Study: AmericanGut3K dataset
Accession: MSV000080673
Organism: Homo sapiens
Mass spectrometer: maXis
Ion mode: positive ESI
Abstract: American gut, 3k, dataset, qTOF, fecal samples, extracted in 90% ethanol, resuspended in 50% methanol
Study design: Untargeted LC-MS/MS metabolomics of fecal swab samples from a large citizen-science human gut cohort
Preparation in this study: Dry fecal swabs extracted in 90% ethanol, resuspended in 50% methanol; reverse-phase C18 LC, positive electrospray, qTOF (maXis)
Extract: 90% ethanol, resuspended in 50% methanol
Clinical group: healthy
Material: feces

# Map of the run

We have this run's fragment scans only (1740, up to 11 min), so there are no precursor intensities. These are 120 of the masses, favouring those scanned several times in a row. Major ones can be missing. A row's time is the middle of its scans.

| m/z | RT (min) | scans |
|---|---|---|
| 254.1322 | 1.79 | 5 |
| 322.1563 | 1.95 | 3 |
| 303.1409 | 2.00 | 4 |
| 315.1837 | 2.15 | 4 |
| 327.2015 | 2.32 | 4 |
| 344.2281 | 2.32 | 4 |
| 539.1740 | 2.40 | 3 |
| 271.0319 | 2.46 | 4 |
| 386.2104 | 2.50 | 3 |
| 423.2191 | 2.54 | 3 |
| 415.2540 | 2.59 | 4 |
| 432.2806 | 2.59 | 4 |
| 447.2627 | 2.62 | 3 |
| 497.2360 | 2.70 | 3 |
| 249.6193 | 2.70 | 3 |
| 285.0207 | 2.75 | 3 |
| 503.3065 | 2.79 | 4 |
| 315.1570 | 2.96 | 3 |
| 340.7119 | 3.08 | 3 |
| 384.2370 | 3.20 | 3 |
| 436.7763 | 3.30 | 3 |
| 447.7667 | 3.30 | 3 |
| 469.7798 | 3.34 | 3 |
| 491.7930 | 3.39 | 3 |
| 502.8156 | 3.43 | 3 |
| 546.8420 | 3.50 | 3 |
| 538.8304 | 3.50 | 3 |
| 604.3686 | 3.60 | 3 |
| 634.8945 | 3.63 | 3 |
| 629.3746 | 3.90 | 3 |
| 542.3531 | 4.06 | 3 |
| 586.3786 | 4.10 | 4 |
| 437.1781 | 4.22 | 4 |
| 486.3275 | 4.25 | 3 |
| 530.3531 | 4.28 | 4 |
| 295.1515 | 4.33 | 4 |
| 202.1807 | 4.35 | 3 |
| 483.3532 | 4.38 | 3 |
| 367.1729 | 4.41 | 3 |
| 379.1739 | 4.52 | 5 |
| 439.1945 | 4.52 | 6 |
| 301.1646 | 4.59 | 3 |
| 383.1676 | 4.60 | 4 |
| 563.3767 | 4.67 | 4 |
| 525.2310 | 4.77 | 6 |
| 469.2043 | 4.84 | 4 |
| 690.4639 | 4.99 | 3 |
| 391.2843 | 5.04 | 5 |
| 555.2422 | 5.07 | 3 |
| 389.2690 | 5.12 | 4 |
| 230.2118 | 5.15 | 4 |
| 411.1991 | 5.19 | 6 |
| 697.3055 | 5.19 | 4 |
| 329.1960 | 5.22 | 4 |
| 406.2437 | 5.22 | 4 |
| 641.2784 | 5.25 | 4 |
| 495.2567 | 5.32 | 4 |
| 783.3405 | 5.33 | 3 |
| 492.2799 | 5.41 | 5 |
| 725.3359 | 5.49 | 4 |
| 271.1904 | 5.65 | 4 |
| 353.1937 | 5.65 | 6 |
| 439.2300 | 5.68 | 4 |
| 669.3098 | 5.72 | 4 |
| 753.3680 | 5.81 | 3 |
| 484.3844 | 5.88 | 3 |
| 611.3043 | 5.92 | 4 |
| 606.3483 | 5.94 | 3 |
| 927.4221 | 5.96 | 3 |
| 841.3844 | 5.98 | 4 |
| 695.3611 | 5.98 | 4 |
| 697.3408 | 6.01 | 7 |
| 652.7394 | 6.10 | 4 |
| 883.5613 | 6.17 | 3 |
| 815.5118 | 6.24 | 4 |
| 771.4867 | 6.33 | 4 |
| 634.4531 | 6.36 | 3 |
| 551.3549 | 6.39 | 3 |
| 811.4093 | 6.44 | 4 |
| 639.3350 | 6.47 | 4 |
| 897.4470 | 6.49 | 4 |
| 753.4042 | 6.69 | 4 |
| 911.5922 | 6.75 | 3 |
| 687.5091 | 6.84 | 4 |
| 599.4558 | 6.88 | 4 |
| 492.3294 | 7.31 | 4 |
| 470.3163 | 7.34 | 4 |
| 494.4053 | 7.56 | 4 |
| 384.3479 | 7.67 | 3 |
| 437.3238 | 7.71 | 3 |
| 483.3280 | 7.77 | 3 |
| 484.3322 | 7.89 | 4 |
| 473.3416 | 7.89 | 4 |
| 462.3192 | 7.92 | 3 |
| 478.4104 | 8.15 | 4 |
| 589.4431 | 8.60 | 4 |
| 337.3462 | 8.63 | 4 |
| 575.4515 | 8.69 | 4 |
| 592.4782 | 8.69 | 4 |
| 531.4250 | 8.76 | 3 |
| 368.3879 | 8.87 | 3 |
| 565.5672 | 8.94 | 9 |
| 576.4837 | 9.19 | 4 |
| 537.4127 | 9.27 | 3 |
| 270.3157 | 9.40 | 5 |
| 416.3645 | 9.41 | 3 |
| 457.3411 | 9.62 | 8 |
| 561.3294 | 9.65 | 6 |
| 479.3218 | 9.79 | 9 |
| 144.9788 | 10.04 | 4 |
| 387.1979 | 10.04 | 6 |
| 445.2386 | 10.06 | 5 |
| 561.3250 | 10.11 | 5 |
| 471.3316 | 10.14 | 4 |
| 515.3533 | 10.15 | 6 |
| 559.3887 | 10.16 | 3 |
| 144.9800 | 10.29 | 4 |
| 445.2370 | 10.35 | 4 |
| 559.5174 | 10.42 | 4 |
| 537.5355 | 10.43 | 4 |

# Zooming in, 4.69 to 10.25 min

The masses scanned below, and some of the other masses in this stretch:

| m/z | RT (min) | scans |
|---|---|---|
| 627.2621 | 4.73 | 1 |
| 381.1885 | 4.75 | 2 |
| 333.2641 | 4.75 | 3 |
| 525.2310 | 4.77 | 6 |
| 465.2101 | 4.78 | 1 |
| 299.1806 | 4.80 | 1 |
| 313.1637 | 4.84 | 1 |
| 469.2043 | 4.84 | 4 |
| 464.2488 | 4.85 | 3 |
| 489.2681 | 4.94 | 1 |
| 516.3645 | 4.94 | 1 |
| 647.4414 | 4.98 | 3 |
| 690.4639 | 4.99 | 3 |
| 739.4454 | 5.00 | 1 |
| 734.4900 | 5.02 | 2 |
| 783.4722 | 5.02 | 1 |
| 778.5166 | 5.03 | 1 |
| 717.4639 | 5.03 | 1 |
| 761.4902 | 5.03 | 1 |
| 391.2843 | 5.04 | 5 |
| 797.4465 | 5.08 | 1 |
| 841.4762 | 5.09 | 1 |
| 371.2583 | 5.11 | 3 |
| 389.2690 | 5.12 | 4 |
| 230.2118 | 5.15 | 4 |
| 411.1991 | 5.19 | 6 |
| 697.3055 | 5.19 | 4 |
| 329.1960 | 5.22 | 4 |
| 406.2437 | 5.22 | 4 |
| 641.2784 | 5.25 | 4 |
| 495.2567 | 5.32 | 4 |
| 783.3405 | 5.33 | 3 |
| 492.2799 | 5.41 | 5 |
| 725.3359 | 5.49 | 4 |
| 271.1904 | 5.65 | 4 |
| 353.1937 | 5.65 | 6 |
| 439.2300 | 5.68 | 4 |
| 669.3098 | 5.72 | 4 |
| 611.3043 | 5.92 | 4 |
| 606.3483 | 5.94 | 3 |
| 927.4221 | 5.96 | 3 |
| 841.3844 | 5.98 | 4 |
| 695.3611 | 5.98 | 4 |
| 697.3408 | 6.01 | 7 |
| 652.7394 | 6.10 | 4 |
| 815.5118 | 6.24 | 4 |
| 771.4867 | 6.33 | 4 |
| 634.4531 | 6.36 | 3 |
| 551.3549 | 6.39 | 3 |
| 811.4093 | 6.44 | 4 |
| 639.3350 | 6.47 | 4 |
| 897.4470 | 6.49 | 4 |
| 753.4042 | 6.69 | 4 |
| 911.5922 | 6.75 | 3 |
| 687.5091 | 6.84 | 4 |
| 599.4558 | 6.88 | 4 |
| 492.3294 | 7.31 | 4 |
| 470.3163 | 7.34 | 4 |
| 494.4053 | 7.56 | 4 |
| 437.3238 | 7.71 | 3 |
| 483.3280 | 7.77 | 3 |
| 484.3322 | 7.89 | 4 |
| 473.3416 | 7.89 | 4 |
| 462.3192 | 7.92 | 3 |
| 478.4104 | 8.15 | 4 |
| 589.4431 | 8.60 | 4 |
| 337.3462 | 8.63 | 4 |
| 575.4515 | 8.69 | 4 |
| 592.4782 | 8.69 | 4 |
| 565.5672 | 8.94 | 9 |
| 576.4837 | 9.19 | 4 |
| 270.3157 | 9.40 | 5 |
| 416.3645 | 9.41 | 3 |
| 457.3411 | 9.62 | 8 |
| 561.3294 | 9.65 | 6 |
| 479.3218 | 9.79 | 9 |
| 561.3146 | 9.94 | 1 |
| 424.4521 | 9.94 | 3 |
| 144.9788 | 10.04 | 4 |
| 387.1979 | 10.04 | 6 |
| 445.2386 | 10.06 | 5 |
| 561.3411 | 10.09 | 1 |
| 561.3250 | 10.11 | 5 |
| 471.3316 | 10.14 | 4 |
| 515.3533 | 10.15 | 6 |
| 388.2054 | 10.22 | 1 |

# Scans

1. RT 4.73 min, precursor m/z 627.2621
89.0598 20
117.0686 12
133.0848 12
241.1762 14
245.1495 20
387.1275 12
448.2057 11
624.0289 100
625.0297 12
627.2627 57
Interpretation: Best ion formula, uncertain: C26H47N2O11S2+. This spectrum alone may not be enough to confirm it.

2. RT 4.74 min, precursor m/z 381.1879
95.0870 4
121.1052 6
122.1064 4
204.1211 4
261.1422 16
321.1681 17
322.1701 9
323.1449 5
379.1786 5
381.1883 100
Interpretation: Best ion formula, uncertain: C18H30NaO7+.

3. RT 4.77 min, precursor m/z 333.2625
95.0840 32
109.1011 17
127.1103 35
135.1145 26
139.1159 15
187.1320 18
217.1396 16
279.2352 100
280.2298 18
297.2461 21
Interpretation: Ion formula C18H37O5+; adduct and structure open. This scan alone may not settle the call.

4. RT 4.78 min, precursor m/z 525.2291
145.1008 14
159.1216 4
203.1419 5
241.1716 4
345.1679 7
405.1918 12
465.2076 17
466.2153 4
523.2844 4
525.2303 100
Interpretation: Best ion formula, uncertain: C24H38NaO11+. Estimated probability 0.58.
Peak formulas, by exact mass: 525.2303 C24H38NaO11+ precursor; 466.2153 C22H35NaO9+•; 465.2076 C22H34NaO9+ (loss of C2H4O2); 405.1918 C22H29O7+; 345.1679 C18H26NaO5+; 203.1419 C14H19O+; 145.1008 C11H13+

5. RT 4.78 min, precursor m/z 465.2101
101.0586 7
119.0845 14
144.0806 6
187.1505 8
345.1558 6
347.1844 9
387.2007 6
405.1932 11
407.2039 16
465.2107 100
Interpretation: Best ion formula, uncertain: C22H34NaO9+. This scan alone may not settle the call.

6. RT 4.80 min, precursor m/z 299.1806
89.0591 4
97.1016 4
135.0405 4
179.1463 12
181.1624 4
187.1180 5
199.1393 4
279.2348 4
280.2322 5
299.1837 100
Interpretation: Best ion formula, uncertain: C14H28NaO5+. Another ion of the same compound would help confirm this.

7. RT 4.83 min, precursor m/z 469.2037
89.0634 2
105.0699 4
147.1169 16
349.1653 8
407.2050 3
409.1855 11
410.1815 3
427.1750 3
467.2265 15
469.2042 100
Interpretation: Best ion formula, uncertain: C21H34NaO10+. Estimated probability 0.56.
Peak formulas, by exact mass: 469.2042 C21H34NaO10+ precursor; 409.1855 C21H29O8+; 407.2050 C20H32NaO7+ (loss of CH2O3); 349.1653 C19H25O6+; 147.1169 C11H15+; 105.0699 C8H9+

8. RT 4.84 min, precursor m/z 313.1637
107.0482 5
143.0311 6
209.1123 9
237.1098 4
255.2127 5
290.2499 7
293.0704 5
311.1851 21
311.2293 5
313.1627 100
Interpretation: Best ion formula, uncertain: C14H26NaO6+. This scan alone may not settle the call.

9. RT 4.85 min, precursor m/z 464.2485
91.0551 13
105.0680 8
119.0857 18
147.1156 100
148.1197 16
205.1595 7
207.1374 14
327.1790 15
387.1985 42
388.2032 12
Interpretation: Best ion formula, uncertain: C21H38NO10+. Estimated probability 0.66.
Peak formulas, by exact mass: 387.1985 C19H31O8+ (loss of C2H7NO2); 327.1790 C17H27O6+; 207.1374 C13H19O2+; 205.1595 C14H21O+; 147.1156 C11H15+; 119.0857 C9H11+; 91.0551 C7H7+

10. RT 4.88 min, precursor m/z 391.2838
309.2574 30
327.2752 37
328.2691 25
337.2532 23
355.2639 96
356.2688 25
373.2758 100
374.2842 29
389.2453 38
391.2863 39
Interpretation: Ion formula C24H39O4+; adduct and structure open. This scan alone may not settle the call.

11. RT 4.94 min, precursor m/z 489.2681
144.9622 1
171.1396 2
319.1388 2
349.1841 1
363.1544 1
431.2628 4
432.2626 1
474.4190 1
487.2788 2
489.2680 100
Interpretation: Best ion formula, uncertain: C22H42NaO10+. This scan alone may not settle the call.

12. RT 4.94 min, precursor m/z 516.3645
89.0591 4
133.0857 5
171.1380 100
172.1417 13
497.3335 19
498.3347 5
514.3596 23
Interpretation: Tentative formulas, best first: C26H50N3O7+ 0.22. Low-mass fragments fit 171.1380 C10H19O2+.

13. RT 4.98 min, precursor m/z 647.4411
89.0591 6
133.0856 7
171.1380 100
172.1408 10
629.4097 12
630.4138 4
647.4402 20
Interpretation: Tentative formulas, best first: C40H59N2O5+ 0.33. Low-mass fragments fit 171.1380 C10H19O2+, 89.0591 C4H9O2+.

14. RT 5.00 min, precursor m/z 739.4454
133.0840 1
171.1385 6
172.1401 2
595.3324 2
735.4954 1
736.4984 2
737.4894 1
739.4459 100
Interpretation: Best ion formula, uncertain: C34H68NaO15+. Estimated probability 0.66.
Peak formulas, by exact mass: 739.4459 C34H68NaO15+ precursor; 595.3324 C26H52NaO13+; 171.1385 C10H19O2+
Ranked candidates for C34H68O15 [M+Na]+: CCCCCCCC(=O)OCCOCCOCCOCCOCCOCCOCCOCCOCCOCCOCCOCCOCCO 47%; CCCCC(CC)C(=O)OCCOCCOCCOCCOCCOCCOCCOCCOCCOCCOCCOCCOCCO 6%; none of these 47%

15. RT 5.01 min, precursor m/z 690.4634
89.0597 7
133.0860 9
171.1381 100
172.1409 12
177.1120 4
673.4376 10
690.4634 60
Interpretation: [M+NH4]+ of C32H64O14, probably CCCCCCCC(=O)OCCOCCOCCOCCOCCOCCOCCOCCOCCOCCOCCOCCO. Estimated probability 0.78. Likely class: Fatty Acyls.
Peak formulas, by exact mass: 690.4634 C32H68NO14+ precursor; 673.4376 C32H65O14+ (loss of NH3); 171.1381 C10H19O2+ (*CCOC(=O)CCCCCCC); 89.0597 C4H9O2+ (*CCOCCO)
Ranked candidates for C32H64O14 [M+NH4]+: CCCCCCCC(=O)OCCOCCOCCOCCOCCOCCOCCOCCOCCOCCOCCOCCO 78%; none of these 22%

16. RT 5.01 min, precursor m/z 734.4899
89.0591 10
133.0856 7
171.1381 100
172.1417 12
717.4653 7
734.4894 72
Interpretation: [M+NH4]+ of C34H68O15, probably CCCCCCCC(=O)OCCOCCOCCOCCOCCOCCOCCOCCOCCOCCOCCOCCOCCO. Estimated probability 0.74.
Peak formulas, by exact mass: 734.4894 C34H72NO15+ precursor; 717.4653 C34H69O15+ (loss of NH3); 171.1381 C10H19O2+ (*CCOC(=O)CCCCCCC); 89.0591 C4H9O2+ (*CCOCCO)
Ranked candidates for C34H68O15 [M+NH4]+: CCCCCCCC(=O)OCCOCCOCCOCCOCCOCCOCCOCCOCCOCCOCCOCCOCCO 74%; CCCCC(CC)C(=O)OCCOCCOCCOCCOCCOCCOCCOCCOCCOCCOCCOCCOCCO 4%; none of these 22%

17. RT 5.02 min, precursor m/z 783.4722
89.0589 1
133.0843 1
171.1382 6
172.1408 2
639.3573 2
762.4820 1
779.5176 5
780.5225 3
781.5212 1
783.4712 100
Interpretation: [M+Na]+ of C36H72O16; best candidate, uncertain: CCCCCCCC(=O)OCCOCCOCCOCCOCCOCCOCCOCCOCCOCCOCCOCCOCCOCCO.

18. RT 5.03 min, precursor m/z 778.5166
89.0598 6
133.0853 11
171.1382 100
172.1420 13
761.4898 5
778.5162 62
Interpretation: Elutes with scan 17, and together they fit one molecule, C36H72O16, as [M+Na]+ there and [M+NH4]+ here. [M+NH4]+ of C36H72O16, probably CCCCCCCC(=O)OCCOCCOCCOCCOCCOCCOCCOCCOCCOCCOCCOCCOCCOCCO. Estimated probability 0.72.
Peak formulas, by exact mass: 778.5162 C36H76NO16+ precursor; 761.4898 C36H73O16+ (loss of NH3); 171.1382 C10H19O2+ (*CCOC(=O)CCCCCCC); 89.0598 C4H9O2+ (*CCOCCO)
Ranked candidates for C36H72O16 [M+NH4]+: CCCCCCCC(=O)OCCOCCOCCOCCOCCOCCOCCOCCOCCOCCOCCOCCOCCOCCO 72%; CCCCC(CC)C(=O)OCCOCCOCCOCCOCCOCCOCCOCCOCCOCCOCCOCCOCCOCCO 4%; none of these 24%

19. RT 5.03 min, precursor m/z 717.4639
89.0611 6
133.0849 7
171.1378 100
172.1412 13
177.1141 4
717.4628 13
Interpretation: Appears at about the same time as scan 16, and the two masses fit one molecule, C34H68O15, as [M+NH4]+ there and [M+H]+ here. So this ion is probably C34H69O15+.
Peak formulas, by exact mass: 717.4628 C34H69O15+ precursor; 171.1378 C10H19O2+
Ranked candidates for C34H68O15 [M+H]+: CCCCCCCC(=O)OCCOCCOCCOCCOCCOCCOCCOCCOCCOCCOCCOCCOCCO 9%; CCCCC(CC)C(=O)OCCOCCOCCOCCOCCOCCOCCOCCOCCOCCOCCOCCOCCO 8%; none of these 83%

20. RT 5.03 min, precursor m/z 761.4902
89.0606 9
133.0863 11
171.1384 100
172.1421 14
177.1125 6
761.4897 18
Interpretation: Appears at about the same time as scan 18, and together they fit one molecule, C36H72O16, as [M+NH4]+ there and [M+H]+ here. [M+H]+ of C36H72O16; best candidate, uncertain: CCCCCCCC(=O)OCCOCCOCCOCCOCCOCCOCCOCCOCCOCCOCCOCCOCCOCCO. Estimated probability 0.70. Likely class: Fatty Acyls.
Peak formulas, by exact mass: 761.4897 C36H73O16+ precursor; 171.1384 C10H19O2+
Ranked candidates for C36H72O16 [M+H]+: CCCCCCCC(=O)OCCOCCOCCOCCOCCOCCOCCOCCOCCOCCOCCOCCOCCOCCO 70%; CCCCC(CC)C(=O)OCCOCCOCCOCCOCCOCCOCCOCCOCCOCCOCCOCCOCCOCCO 6%; none of these 24%

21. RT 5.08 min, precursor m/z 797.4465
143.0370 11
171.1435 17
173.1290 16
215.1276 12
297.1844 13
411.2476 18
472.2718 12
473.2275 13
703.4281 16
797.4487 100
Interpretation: Best ion formula, uncertain: C36H70NaO17+. Another ion of the same compound would help confirm this.

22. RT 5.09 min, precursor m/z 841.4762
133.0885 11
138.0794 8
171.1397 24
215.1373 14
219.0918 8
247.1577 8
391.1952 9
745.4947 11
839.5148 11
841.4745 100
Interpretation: No annotation.

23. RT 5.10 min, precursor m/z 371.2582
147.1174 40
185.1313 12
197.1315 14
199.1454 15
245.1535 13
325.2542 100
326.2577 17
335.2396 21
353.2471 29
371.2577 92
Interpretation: Ion formula C24H35O3+; adduct and structure open. This scan alone may not settle the call.

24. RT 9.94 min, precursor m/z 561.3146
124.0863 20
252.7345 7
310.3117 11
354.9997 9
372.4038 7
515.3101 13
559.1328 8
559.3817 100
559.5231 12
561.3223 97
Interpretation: Precursor loses CH2O2 to 515.3101. Low-mass fragments fit 124.0863 C6H10N3+.

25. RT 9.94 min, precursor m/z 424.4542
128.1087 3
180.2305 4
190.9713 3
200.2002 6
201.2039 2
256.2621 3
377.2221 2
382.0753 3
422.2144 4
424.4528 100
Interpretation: Best ion formula, uncertain: C28H58NO+. This scan alone may not settle the call.

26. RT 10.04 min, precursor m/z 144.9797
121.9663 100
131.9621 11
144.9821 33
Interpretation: Likely inorganic or metal-containing ion. Estimated probability 0.80.

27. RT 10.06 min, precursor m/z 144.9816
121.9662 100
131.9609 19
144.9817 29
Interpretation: Likely inorganic or metal-containing ion. Estimated probability 0.80.

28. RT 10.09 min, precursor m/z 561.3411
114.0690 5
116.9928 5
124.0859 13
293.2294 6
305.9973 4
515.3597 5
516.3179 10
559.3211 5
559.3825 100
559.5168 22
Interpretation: Precursor loses CH3NO to 516.3179. Low-mass fragments fit 124.0859 C6H10N3+.

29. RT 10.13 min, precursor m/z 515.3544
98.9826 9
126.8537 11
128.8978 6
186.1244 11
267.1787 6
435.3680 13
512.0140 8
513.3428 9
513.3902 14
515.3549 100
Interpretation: Best ion formula, uncertain: C28H51O8+. This scan alone may not settle the call.

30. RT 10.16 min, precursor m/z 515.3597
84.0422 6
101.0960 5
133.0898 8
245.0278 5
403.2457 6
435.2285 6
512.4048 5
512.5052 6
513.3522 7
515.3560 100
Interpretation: Best ion formula, uncertain: C28H51O8+. This scan alone may not settle the call.

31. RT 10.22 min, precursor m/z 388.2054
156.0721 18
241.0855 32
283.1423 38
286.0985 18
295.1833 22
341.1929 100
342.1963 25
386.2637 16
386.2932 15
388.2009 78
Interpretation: Tentative formulas, best first: C21H30N3O2S+ 0.47.

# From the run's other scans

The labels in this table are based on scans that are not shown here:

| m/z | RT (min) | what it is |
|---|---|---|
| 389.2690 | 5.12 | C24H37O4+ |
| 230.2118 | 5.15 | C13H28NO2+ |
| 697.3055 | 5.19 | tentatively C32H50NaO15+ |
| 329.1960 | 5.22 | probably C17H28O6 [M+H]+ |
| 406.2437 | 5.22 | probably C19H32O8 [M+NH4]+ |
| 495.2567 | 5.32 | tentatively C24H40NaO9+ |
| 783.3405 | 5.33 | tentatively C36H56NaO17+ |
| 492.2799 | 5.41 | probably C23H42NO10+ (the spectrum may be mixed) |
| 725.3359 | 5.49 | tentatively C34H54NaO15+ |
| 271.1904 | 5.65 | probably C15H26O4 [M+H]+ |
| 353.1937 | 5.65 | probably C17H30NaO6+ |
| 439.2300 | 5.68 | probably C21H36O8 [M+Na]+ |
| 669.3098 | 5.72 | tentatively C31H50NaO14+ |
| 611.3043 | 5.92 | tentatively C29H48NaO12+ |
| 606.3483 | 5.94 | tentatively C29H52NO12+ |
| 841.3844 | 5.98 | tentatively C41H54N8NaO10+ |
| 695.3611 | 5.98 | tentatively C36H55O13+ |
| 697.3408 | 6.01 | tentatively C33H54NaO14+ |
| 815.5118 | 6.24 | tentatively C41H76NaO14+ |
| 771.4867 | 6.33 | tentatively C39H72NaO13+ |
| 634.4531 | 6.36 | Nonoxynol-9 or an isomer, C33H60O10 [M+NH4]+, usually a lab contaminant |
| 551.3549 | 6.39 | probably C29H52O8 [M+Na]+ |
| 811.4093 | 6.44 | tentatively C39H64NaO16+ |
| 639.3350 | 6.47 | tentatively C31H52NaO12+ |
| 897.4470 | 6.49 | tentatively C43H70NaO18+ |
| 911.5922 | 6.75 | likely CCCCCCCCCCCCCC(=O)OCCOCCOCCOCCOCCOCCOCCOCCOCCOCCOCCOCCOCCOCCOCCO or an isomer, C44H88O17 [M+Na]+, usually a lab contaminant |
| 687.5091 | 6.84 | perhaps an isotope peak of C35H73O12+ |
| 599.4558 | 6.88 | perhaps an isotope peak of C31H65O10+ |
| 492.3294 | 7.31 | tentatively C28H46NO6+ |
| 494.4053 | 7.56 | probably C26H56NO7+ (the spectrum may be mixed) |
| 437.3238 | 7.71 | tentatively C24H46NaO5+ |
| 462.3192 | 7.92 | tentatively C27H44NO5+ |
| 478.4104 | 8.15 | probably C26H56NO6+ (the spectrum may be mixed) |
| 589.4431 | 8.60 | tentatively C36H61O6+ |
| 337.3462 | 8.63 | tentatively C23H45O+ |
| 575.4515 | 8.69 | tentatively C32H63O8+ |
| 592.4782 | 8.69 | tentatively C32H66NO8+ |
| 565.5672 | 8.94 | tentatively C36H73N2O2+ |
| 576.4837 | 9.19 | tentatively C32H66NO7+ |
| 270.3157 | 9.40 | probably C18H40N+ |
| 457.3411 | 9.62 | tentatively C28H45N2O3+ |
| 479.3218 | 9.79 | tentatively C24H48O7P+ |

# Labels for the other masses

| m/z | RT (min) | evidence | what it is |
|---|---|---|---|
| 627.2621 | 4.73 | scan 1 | tentatively C26H47N2O11S2+ |
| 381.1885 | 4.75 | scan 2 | tentatively C18H30NaO7+ |
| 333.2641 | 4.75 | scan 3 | probably C18H37O5+ |
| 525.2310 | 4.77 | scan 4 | tentatively C24H38NaO11+ |
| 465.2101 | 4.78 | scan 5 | tentatively C22H34NaO9+ |
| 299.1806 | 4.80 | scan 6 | tentatively C14H28NaO5+ |
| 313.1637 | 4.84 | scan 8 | tentatively C14H26NaO6+ |
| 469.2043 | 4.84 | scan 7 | tentatively C21H34NaO10+ |
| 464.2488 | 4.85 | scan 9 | tentatively C21H38NO10+ |
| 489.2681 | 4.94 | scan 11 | tentatively C22H42NaO10+ |
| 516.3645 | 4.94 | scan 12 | unlabelled |
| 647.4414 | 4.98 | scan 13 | unlabelled |
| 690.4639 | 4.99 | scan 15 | likely CCCCCCCC(=O)OCCOCCOCCOCCOCCOCCOCCOCCOCCOCCOCCOCCO, C32H64O14 [M+NH4]+, usually a lab contaminant |
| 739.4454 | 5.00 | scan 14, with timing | probably [M+Na]+ of the molecule that gives 734.4900 (C34H68O15), usually a lab contaminant |
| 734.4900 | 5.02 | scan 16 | likely CCCCCCCC(=O)OCCOCCOCCOCCOCCOCCOCCOCCOCCOCCOCCOCCOCCO, C34H68O15 [M+NH4]+, usually a lab contaminant |
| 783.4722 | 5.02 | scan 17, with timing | probably [M+Na]+ of the molecule that gives 778.5166 (C36H72O16), usually a lab contaminant |
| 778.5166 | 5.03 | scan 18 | likely CCCCCCCC(=O)OCCOCCOCCOCCOCCOCCOCCOCCOCCOCCOCCOCCOCCOCCO, C36H72O16 [M+NH4]+, usually a lab contaminant |
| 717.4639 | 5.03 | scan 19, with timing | probably [M+H]+ of the molecule that gives 734.4900 (C34H68O15), usually a lab contaminant |
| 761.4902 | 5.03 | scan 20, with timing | probably [M+H]+ of the molecule that gives 778.5166 (C36H72O16), usually a lab contaminant |
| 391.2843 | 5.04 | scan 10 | probably C24H39O4+ |
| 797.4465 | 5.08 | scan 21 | tentatively C36H70NaO17+ |
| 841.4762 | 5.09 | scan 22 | unlabelled |
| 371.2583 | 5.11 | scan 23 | probably C24H35O3+ |
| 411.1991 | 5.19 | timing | probably [M+Na]+ of the molecule that gives 406.2437 (C19H32O8) |
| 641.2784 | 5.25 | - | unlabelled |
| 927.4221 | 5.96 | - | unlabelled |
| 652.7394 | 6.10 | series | likely an ethoxylated polymer, one of a series with steps of C2H4O |
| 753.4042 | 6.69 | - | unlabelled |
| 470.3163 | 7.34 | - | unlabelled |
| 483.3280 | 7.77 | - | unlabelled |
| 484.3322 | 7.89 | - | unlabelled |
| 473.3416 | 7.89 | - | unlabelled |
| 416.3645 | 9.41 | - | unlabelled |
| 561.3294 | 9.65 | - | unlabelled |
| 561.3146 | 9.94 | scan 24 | unlabelled |
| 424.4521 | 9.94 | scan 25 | tentatively C28H58NO+ |
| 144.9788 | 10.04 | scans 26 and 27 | probably an inorganic or metal-containing ion |
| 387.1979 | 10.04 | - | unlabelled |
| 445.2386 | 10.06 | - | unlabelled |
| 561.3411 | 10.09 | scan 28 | unlabelled |
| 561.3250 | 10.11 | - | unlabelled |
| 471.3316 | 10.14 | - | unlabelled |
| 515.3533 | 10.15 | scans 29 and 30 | tentatively C28H51O8+ |
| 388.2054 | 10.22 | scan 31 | unlabelled |

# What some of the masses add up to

- At 5.02 min, 3 masses probably come from one molecule, likely CCCCCCCC(=O)OCCOCCOCCOCCOCCOCCOCCOCCOCCOCCOCCOCCOCCO (C34H68O15), usually a lab contaminant: 734.4900 [M+NH4]+, 717.4639 [M+H]+ and 739.4454 [M+Na]+.
- At 5.03 min, 3 masses probably come from one molecule, likely CCCCCCCC(=O)OCCOCCOCCOCCOCCOCCOCCOCCOCCOCCOCCOCCOCCOCCO (C36H72O16), usually a lab contaminant: 778.5166 [M+NH4]+, 761.4902 [M+H]+ and 783.4722 [M+Na]+.
- At 5.22 min, 2 masses probably come from one molecule, C19H32O8: 406.2437 [M+NH4]+ and 411.1991 [M+Na]+.